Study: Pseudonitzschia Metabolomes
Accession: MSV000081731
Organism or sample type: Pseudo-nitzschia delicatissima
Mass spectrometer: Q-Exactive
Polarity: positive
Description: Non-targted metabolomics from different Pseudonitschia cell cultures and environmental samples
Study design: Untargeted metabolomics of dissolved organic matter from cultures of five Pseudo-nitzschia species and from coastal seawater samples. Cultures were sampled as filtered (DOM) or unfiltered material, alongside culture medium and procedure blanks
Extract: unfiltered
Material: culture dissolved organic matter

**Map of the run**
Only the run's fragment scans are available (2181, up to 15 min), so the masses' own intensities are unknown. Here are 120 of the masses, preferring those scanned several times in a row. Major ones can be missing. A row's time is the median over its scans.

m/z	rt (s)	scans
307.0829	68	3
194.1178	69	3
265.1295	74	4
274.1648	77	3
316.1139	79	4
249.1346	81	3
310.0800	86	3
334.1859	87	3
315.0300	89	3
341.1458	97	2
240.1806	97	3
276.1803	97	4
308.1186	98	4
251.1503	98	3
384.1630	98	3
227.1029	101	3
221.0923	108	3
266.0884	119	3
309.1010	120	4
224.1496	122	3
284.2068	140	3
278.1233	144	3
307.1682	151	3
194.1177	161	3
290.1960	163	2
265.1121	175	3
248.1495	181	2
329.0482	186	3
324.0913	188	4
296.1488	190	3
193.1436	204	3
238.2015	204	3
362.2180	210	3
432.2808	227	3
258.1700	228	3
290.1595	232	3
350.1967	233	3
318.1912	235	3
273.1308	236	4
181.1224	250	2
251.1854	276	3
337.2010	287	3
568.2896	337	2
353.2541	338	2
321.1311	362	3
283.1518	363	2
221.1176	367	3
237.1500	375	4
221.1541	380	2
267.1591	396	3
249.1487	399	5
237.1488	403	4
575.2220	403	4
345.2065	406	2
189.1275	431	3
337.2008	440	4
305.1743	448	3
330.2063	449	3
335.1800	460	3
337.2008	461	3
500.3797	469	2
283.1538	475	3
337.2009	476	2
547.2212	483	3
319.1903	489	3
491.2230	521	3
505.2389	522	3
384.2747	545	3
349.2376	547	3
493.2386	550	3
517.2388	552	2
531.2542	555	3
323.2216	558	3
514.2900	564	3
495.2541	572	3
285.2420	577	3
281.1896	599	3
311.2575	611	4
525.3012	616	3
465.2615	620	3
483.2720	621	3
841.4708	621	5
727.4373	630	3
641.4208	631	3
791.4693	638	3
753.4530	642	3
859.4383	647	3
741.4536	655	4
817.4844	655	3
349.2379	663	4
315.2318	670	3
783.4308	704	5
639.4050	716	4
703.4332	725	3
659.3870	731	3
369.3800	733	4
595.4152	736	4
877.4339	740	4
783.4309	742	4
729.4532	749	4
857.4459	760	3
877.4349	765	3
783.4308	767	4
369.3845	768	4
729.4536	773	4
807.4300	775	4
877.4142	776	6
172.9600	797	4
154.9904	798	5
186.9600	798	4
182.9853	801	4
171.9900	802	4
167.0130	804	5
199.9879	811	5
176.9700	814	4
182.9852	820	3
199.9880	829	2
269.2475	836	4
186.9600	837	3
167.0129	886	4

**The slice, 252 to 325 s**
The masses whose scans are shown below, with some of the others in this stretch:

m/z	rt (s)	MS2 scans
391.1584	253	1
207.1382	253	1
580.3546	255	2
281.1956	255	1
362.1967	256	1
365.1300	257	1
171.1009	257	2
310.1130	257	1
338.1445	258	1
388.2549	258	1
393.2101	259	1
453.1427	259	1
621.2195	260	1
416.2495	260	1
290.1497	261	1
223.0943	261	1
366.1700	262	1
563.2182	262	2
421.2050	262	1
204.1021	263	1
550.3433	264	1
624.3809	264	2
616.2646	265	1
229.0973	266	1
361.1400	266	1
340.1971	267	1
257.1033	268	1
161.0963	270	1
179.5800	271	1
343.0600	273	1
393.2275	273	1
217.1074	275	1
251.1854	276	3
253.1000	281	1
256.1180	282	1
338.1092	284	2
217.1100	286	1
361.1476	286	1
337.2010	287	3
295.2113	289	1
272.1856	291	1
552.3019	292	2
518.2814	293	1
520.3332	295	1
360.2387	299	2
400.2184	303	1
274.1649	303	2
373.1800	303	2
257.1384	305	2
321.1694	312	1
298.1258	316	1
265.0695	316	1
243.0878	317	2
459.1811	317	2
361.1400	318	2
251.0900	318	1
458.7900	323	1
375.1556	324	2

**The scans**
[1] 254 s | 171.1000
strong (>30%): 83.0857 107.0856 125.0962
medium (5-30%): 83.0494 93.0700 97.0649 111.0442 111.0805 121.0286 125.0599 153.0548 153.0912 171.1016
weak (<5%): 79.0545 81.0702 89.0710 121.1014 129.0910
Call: Likely formula C9H14O3 ([M+H]+, ion C9H15O3+).
Peak assignments: m/z 171.1016 precursor; m/z 153.0912 C9H13O2+ loss of H2O; m/z 129.0910 C7H13O2+ loss of C2H2O; m/z 125.0962 C8H13O+ loss of CH2O2; m/z 125.0599 C7H9O2+ loss of C2H6O; m/z 111.0805 C7H11O+ loss of C2H4O2; m/z 111.0442 C6H7O2+ loss of C3H8O; m/z 107.0856 C8H11+ loss of CH2O2 + H2O; m/z 97.0649 C6H9O+ loss of C3H6O2; m/z 93.0700 C7H9+ loss of C2H6O3; m/z 83.0857 C6H11+ loss of C3H4O3; m/z 83.0494 C5H7O+ loss of C4H8O2

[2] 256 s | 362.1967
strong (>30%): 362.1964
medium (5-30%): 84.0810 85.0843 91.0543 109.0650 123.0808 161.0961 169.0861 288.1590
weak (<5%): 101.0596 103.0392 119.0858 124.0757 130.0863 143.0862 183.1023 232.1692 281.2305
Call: Best ion formula, uncertain: C20H28NO5+. This ion alone may not settle the call.
Peak assignments: m/z 362.1964 precursor; m/z 288.1590 C17H22NO3+ loss of C3H6O2; m/z 232.1692 C15H22NO+; m/z 183.1023 C10H15O3+; m/z 169.0861 C9H13O3+; m/z 161.0961 C11H13O+; m/z 143.0862 C11H11+; m/z 130.0863 C6H12NO2+; m/z 124.0757 C7H10NO+; m/z 123.0808 C8H11O+; m/z 119.0858 C9H11+; m/z 109.0650 C7H9O+; m/z 103.0392 C4H7O3+; m/z 101.0596 C5H9O2+; m/z 91.0543 C7H7+; m/z 84.0810 C5H10N+

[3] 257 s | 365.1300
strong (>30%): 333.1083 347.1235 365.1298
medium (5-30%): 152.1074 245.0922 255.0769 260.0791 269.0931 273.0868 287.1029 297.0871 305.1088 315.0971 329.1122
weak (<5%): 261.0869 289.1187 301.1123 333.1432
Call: Losses from the precursor: C2H4O2 to 305.1088. By mass alone: 152.1074 C9H14NO+.

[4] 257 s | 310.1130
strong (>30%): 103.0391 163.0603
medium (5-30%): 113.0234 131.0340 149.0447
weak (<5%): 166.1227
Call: Likely formula C11H16O9 ([M+NH4]+, ion C11H20NO9+).
Peak assignments: m/z 163.0603 C6H11O5+; m/z 149.0447 C5H9O5+; m/z 131.0340 C5H7O4+; m/z 113.0234 C5H5O3+; m/z 103.0391 C4H7O3+

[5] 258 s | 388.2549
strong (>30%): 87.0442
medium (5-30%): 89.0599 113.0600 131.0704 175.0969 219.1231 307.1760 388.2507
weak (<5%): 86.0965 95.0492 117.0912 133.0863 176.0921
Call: [M+NH4]+ of C16H34O9; best candidate, uncertain: Octaethylene glycol, OCCOCCOCCOCCOCCOCCOCCOCCO.
Candidates for C16H34O9 [M+NH4]+, with the chance of each: Octaethylene glycol, OCCOCCOCCOCCOCCOCCOCCOCCO (0.59); not listed (0.41)
Peak assignments: m/z 388.2507 precursor; m/z 307.1760 C14H27O7+; m/z 175.0969 C8H15O4+; m/z 133.0863 C6H13O3+; m/z 131.0704 C6H11O3+; m/z 113.0600 C6H9O2+; m/z 89.0599 C4H9O2+; m/z 87.0442 C4H7O2+

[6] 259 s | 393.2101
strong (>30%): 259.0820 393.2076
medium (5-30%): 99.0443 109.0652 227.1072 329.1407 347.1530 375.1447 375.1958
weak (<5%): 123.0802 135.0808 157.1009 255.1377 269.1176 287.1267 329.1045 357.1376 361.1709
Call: Elutes with scan 5, and together they fit one molecule, C16H34O9, as [M+NH4]+ there and [M+Na]+ here. Without that clue: By mass alone: 157.1009 C12H13+, 135.0808 C9H11O+, 123.0802 C8H11O+, 109.0652 C7H9O+, 99.0443 C5H7O2+.

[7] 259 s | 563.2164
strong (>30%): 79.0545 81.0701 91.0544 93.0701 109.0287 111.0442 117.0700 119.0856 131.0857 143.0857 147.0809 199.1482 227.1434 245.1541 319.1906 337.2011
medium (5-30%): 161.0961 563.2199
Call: Tentative formulas, best first: C25H39O12S+, score 0.80. Top candidate: [M+H]+ of C25H38O12S. Assuming C25H39O12S+: fragments: 337.2011 C19H29O5+, 319.1906 C19H27O4+, 245.1541 C16H21O2+, 227.1434 C16H19O+, 199.1482 C15H19+, 161.0961 C11H13O+, 147.0809 C10H11O+, 143.0857 C11H11+, 131.0857 C10H11+, 119.0856 C9H11+, 117.0700 C9H9+, 111.0442 C6H7O2+, 109.0287 C6H5O2+, 93.0701 C7H9+, 91.0544 C7H7+, 81.0701 C6H9+, 79.0545 C6H7+.

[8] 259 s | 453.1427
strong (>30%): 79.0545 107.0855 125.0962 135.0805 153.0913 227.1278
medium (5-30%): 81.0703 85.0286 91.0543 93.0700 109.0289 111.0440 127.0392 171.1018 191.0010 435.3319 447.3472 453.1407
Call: By mass alone: 171.1018 C9H15O3+, 153.0913 C9H13O2+, 135.0805 C9H11O+, 127.0392 C6H7O3+, 125.0962 C8H13O+, 111.0440 C6H7O2+, 109.0289 C6H5O2+, 107.0855 C8H11+, 93.0700 C7H9+, 91.0543 C7H7+, 85.0286 C4H5O2+, 81.0703 C6H9+, 79.0545 C6H7+. Tentative formulas, best first: C18H29O11S+, score 0.35; C21H26ClN2O7+, score 0.30.

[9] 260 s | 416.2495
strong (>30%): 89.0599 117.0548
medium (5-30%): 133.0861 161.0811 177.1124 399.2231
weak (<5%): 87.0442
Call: Tentatively COC(=O)COCCOCCOCCOCCOCCOCCOCCO or a related isomer (C17H34O10, [M+NH4]+).
Candidates for C17H34O10 [M+NH4]+, with the chance of each: COC(=O)COCCOCCOCCOCCOCCOCCOCCO (0.38); not listed (0.62)
Peak assignments: m/z 399.2231 C17H35O10+ loss of NH3; m/z 177.1124 C8H17O4+; m/z 161.0811 C7H13O4+; m/z 133.0861 C6H13O3+; m/z 117.0548 C5H9O3+; m/z 89.0599 C4H9O2+

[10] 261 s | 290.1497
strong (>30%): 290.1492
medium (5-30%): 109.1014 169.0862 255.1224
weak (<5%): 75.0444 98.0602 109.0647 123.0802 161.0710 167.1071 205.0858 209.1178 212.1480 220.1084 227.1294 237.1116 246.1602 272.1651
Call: Losses from the precursor: CO2 to 246.1602. By mass alone: 167.1071 C10H15O2+, 123.0802 C8H11O+, 109.1014 C8H13+, 109.0647 C7H9O+, 98.0602 C5H8NO+, 75.0444 C3H7O2+.

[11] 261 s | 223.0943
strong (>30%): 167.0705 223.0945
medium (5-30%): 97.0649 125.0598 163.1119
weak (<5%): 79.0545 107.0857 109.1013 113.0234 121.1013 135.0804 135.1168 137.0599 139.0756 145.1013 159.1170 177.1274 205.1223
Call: Likely formula C10H16O4 ([M+Na]+, ion C10H16NaO4+).
Peak assignments: m/z 223.0945 precursor; m/z 167.0705 C9H11O3+; m/z 139.0756 C8H11O2+ loss of C2H5NaO2; m/z 137.0599 C8H9O2+; m/z 135.0804 C9H11O+; m/z 125.0598 C7H9O2+ loss of C3H7NaO2; m/z 121.1013 C9H13+; m/z 113.0234 C5H5O3+; m/z 109.1013 C8H13+; m/z 107.0857 C8H11+; m/z 97.0649 C6H9O+; m/z 79.0545 C6H7+

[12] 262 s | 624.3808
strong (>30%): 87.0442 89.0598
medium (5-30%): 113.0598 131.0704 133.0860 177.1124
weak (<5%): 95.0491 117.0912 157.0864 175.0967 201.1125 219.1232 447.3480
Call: By mass alone: 133.0860 C6H13O3+, 131.0704 C6H11O3+, 113.0598 C6H9O2+, 89.0598 C4H9O2+, 87.0442 C4H7O2+.

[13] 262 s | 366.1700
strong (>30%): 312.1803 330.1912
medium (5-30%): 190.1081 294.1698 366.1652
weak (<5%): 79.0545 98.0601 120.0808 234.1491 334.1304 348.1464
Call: Best ion formula, uncertain: C22H24NO4+. This ion alone may not settle the call. Some main peaks are unassigned, so the spectrum may be mixed.

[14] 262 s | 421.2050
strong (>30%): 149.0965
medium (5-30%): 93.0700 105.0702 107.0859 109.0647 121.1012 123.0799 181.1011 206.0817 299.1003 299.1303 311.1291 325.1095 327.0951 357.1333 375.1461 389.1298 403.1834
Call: Elutes with scan 9, and the two masses fit one molecule, C17H34O10, as [M+NH4]+ there and [M+Na]+ here. Going by this scan only: By mass alone: 149.0965 C10H13O+, 121.1012 C9H13+, 109.0647 C7H9O+, 107.0859 C8H11+, 105.0702 C8H9+, 93.0700 C7H9+.

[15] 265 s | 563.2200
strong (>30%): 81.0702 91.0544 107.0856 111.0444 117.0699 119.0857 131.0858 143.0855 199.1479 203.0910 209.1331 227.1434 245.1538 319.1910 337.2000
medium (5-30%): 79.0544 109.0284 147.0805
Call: Tentative formulas, best first: C22H35N4O13+, score 0.82. Top candidate: [M+H]+ of C22H34N4O13. Assuming C22H35N4O13+: assigned product ions: 245.1538 C16H21O2+, 227.1434 C16H19O+, 209.1331 C16H17+, 203.0910 C9H15O5+, 199.1479 C15H19+, 147.0805 C10H11O+, 143.0855 C11H11+, 131.0858 C10H11+, 119.0857 C9H11+, 117.0699 C9H9+, 111.0444 C6H7O2+, 109.0284 C6H5O2+, 107.0856 C8H11+, 91.0544 C7H7+, 81.0702 C6H9+, 79.0544 C6H7+.

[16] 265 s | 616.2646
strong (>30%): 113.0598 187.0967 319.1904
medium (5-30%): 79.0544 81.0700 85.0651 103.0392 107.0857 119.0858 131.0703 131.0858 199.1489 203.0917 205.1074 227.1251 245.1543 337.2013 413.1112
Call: By mass alone: 131.0858 C10H11+, 131.0703 C6H11O3+, 119.0858 C9H11+, 113.0598 C6H9O2+, 107.0857 C8H11+, 103.0392 C4H7O3+, 85.0651 C5H9O+, 81.0700 C6H9+, 79.0544 C6H7+.

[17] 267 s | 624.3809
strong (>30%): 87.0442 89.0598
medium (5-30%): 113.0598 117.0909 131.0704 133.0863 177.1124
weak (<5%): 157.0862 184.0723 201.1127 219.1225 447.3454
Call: By mass alone: 133.0863 C6H13O3+, 131.0704 C6H11O3+, 117.0909 C6H13O2+, 113.0598 C6H9O2+, 89.0598 C4H9O2+, 87.0442 C4H7O2+.

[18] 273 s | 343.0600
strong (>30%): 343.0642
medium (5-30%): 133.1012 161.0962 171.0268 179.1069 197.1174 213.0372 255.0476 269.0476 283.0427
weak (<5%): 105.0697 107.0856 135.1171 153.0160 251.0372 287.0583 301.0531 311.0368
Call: By mass alone: 135.1171 C10H15+, 133.1012 C10H13+, 107.0856 C8H11+, 105.0697 C8H9+.

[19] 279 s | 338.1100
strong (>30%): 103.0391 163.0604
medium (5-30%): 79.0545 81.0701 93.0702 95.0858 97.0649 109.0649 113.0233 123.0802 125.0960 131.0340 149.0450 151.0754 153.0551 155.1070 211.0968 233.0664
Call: By mass alone: 163.0604 C6H11O5+, 155.1070 C9H15O2+, 153.0551 C8H9O3+, 149.0450 C5H9O5+, 131.0340 C5H7O4+, 125.0960 C8H13O+, 123.0802 C8H11O+, 113.0233 C5H5O3+, 109.0649 C7H9O+, 103.0391 C4H7O3+, 97.0649 C6H9O+, 95.0858 C7H11+, 93.0702 C7H9+, 81.0701 C6H9+, 79.0545 C6H7+.

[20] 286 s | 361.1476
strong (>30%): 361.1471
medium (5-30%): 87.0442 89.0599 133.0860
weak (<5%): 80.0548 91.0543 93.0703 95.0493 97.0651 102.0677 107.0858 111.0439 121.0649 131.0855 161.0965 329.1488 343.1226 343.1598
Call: By mass alone: 133.0860 C6H13O3+, 131.0855 C10H11+, 121.0649 C8H9O+, 111.0439 C6H7O2+, 107.0858 C8H11+, 97.0651 C6H9O+, 95.0493 C6H7O+, 93.0703 C7H9+, 91.0543 C7H7+, 89.0599 C4H9O2+, 87.0442 C4H7O2+. Tentative formulas, best first: C14H26NaO9+, score 0.14.

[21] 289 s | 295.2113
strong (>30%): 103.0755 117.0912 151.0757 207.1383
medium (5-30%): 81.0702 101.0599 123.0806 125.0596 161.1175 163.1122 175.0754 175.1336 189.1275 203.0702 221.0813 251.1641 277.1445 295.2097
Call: Likely formula C14H30O6 ([M+H]+, ion C14H31O6+). A better scan would help confirm this.
Peak assignments: m/z 295.2097 precursor; m/z 207.1383 C13H19O2+; m/z 175.1336 C9H19O3+; m/z 163.1122 C11H15O+; m/z 161.1175 C8H17O3+; m/z 151.0757 C9H11O2+; m/z 125.0596 C7H9O2+; m/z 123.0806 C8H11O+; m/z 117.0912 C6H13O2+; m/z 103.0755 C5H11O2+; m/z 101.0599 C5H9O2+; m/z 81.0702 C6H9+

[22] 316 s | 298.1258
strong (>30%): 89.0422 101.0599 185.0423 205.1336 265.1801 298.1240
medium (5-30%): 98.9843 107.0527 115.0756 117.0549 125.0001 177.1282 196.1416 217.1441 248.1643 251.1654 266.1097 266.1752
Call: By mass alone: 117.0549 C5H9O3+, 115.0756 C6H11O2+, 101.0599 C5H9O2+.

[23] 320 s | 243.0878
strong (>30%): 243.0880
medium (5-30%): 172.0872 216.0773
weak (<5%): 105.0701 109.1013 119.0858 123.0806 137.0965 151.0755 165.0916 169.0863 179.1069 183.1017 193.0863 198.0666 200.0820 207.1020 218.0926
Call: [M+H]+ of C12H10N4O2; probably lumichrome, Cc1cc2nc3[nH]c(=O)[nH]c(=O)c3nc2cc1C or a near isomer.
Candidates for C12H10N4O2 [M+H]+, with the chance of each: lumichrome, Cc1cc2nc3[nH]c(=O)[nH]c(=O)c3nc2cc1C (0.37); 8,9-dimethyl-1H-pyrimido[5,4-c]cinnoline-2,4-dione, Cc1cc2nnc3c(=O)[nH]c(=O)[nH]c3c2cc1C (0.07); not listed (0.56)
Peak assignments: m/z 243.0880 precursor; m/z 216.0773 C11H10N3O2+ loss of HCN; m/z 200.0820 C11H10N3O+ loss of HNCO; m/z 198.0666 C11H8N3O+ loss of CH3NO; m/z 172.0872 C10H10N3+ loss of C2HNO2; m/z 119.0858 C9H11+; m/z 105.0701 C8H9+

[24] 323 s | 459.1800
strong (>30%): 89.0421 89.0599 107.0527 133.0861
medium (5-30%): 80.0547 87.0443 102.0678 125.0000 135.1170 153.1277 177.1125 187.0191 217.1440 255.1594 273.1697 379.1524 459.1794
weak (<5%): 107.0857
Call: By mass alone: 153.1277 C10H17O+, 135.1170 C10H15+, 133.0861 C6H13O3+, 89.0599 C4H9O2+, 87.0443 C4H7O2+.

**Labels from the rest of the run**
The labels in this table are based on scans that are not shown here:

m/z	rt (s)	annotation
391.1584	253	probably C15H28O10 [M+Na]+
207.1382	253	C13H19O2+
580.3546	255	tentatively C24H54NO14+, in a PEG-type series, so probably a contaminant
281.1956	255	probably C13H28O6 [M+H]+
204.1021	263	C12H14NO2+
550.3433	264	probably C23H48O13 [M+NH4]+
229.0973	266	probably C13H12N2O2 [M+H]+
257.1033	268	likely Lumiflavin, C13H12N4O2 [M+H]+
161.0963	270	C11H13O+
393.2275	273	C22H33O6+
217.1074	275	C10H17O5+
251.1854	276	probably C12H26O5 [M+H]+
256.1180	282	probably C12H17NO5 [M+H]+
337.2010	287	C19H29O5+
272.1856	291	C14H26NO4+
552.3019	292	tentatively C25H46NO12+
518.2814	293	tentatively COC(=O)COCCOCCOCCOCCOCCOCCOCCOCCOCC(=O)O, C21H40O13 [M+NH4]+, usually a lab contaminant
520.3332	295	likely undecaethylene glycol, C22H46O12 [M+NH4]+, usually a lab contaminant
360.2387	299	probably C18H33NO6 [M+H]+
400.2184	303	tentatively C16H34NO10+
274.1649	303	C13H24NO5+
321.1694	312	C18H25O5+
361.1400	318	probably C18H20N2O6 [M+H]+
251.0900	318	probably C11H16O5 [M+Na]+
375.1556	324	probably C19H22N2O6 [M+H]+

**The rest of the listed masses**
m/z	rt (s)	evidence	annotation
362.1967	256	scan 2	tentatively C20H28NO5+
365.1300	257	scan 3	unassigned
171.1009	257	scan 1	probably C9H14O3 [M+H]+
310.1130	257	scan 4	probably C11H16O9 [M+NH4]+
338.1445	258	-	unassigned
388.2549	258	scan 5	tentatively Octaethylene glycol, C16H34O9 [M+NH4]+, usually a lab contaminant
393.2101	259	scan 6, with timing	probably [M+Na]+ of the molecule that gives 388.2549 (tentatively Octaethylene glycol), usually a lab contaminant
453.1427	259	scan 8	unassigned
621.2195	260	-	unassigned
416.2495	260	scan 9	tentatively COC(=O)COCCOCCOCCOCCOCCOCCOCCO or an isomer, C17H34O10 [M+NH4]+, usually a lab contaminant
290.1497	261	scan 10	unassigned
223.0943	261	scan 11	probably C10H16O4 [M+Na]+
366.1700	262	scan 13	tentatively C22H24NO4+ (the spectrum may be mixed)
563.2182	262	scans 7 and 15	unassigned
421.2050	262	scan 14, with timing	probably [M+Na]+ of the molecule that gives 416.2495 (tentatively COC(=O)COCCOCCOCCOCCOCCOCCOCCO or an isomer), usually a lab contaminant
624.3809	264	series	probably an ethoxylated polymer, one of a series 44.026 Da apart in neutral mass
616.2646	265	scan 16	unassigned
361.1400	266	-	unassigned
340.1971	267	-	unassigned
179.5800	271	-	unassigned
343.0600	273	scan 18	unassigned
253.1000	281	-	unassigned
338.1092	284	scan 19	unassigned
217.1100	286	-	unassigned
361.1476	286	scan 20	unassigned
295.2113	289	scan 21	probably C14H30O6 [M+H]+
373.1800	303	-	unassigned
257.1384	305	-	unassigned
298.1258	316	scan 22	unassigned
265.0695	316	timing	probably [M+Na]+ of the molecule that gives 243.0878 (likely lumichrome or an isomer)
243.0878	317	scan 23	likely lumichrome or an isomer, C12H10N4O2 [M+H]+
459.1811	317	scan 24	unassigned
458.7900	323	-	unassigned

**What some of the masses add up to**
- At 258 s, 2 masses probably come from one molecule, tentatively Octaethylene glycol (C16H34O9), usually a lab contaminant: 388.2549 [M+NH4]+ and 393.2101 [M+Na]+.
- At 260 s, 2 masses probably come from one molecule, tentatively COC(=O)COCCOCCOCCOCCOCCOCCOCCO or an isomer (C17H34O10), usually a lab contaminant: 416.2495 [M+NH4]+ and 421.2050 [M+Na]+.
- At 317 s, 2 masses probably come from one molecule, likely lumichrome or an isomer (C12H10N4O2): 243.0878 [M+H]+ and 265.0695 [M+Na]+.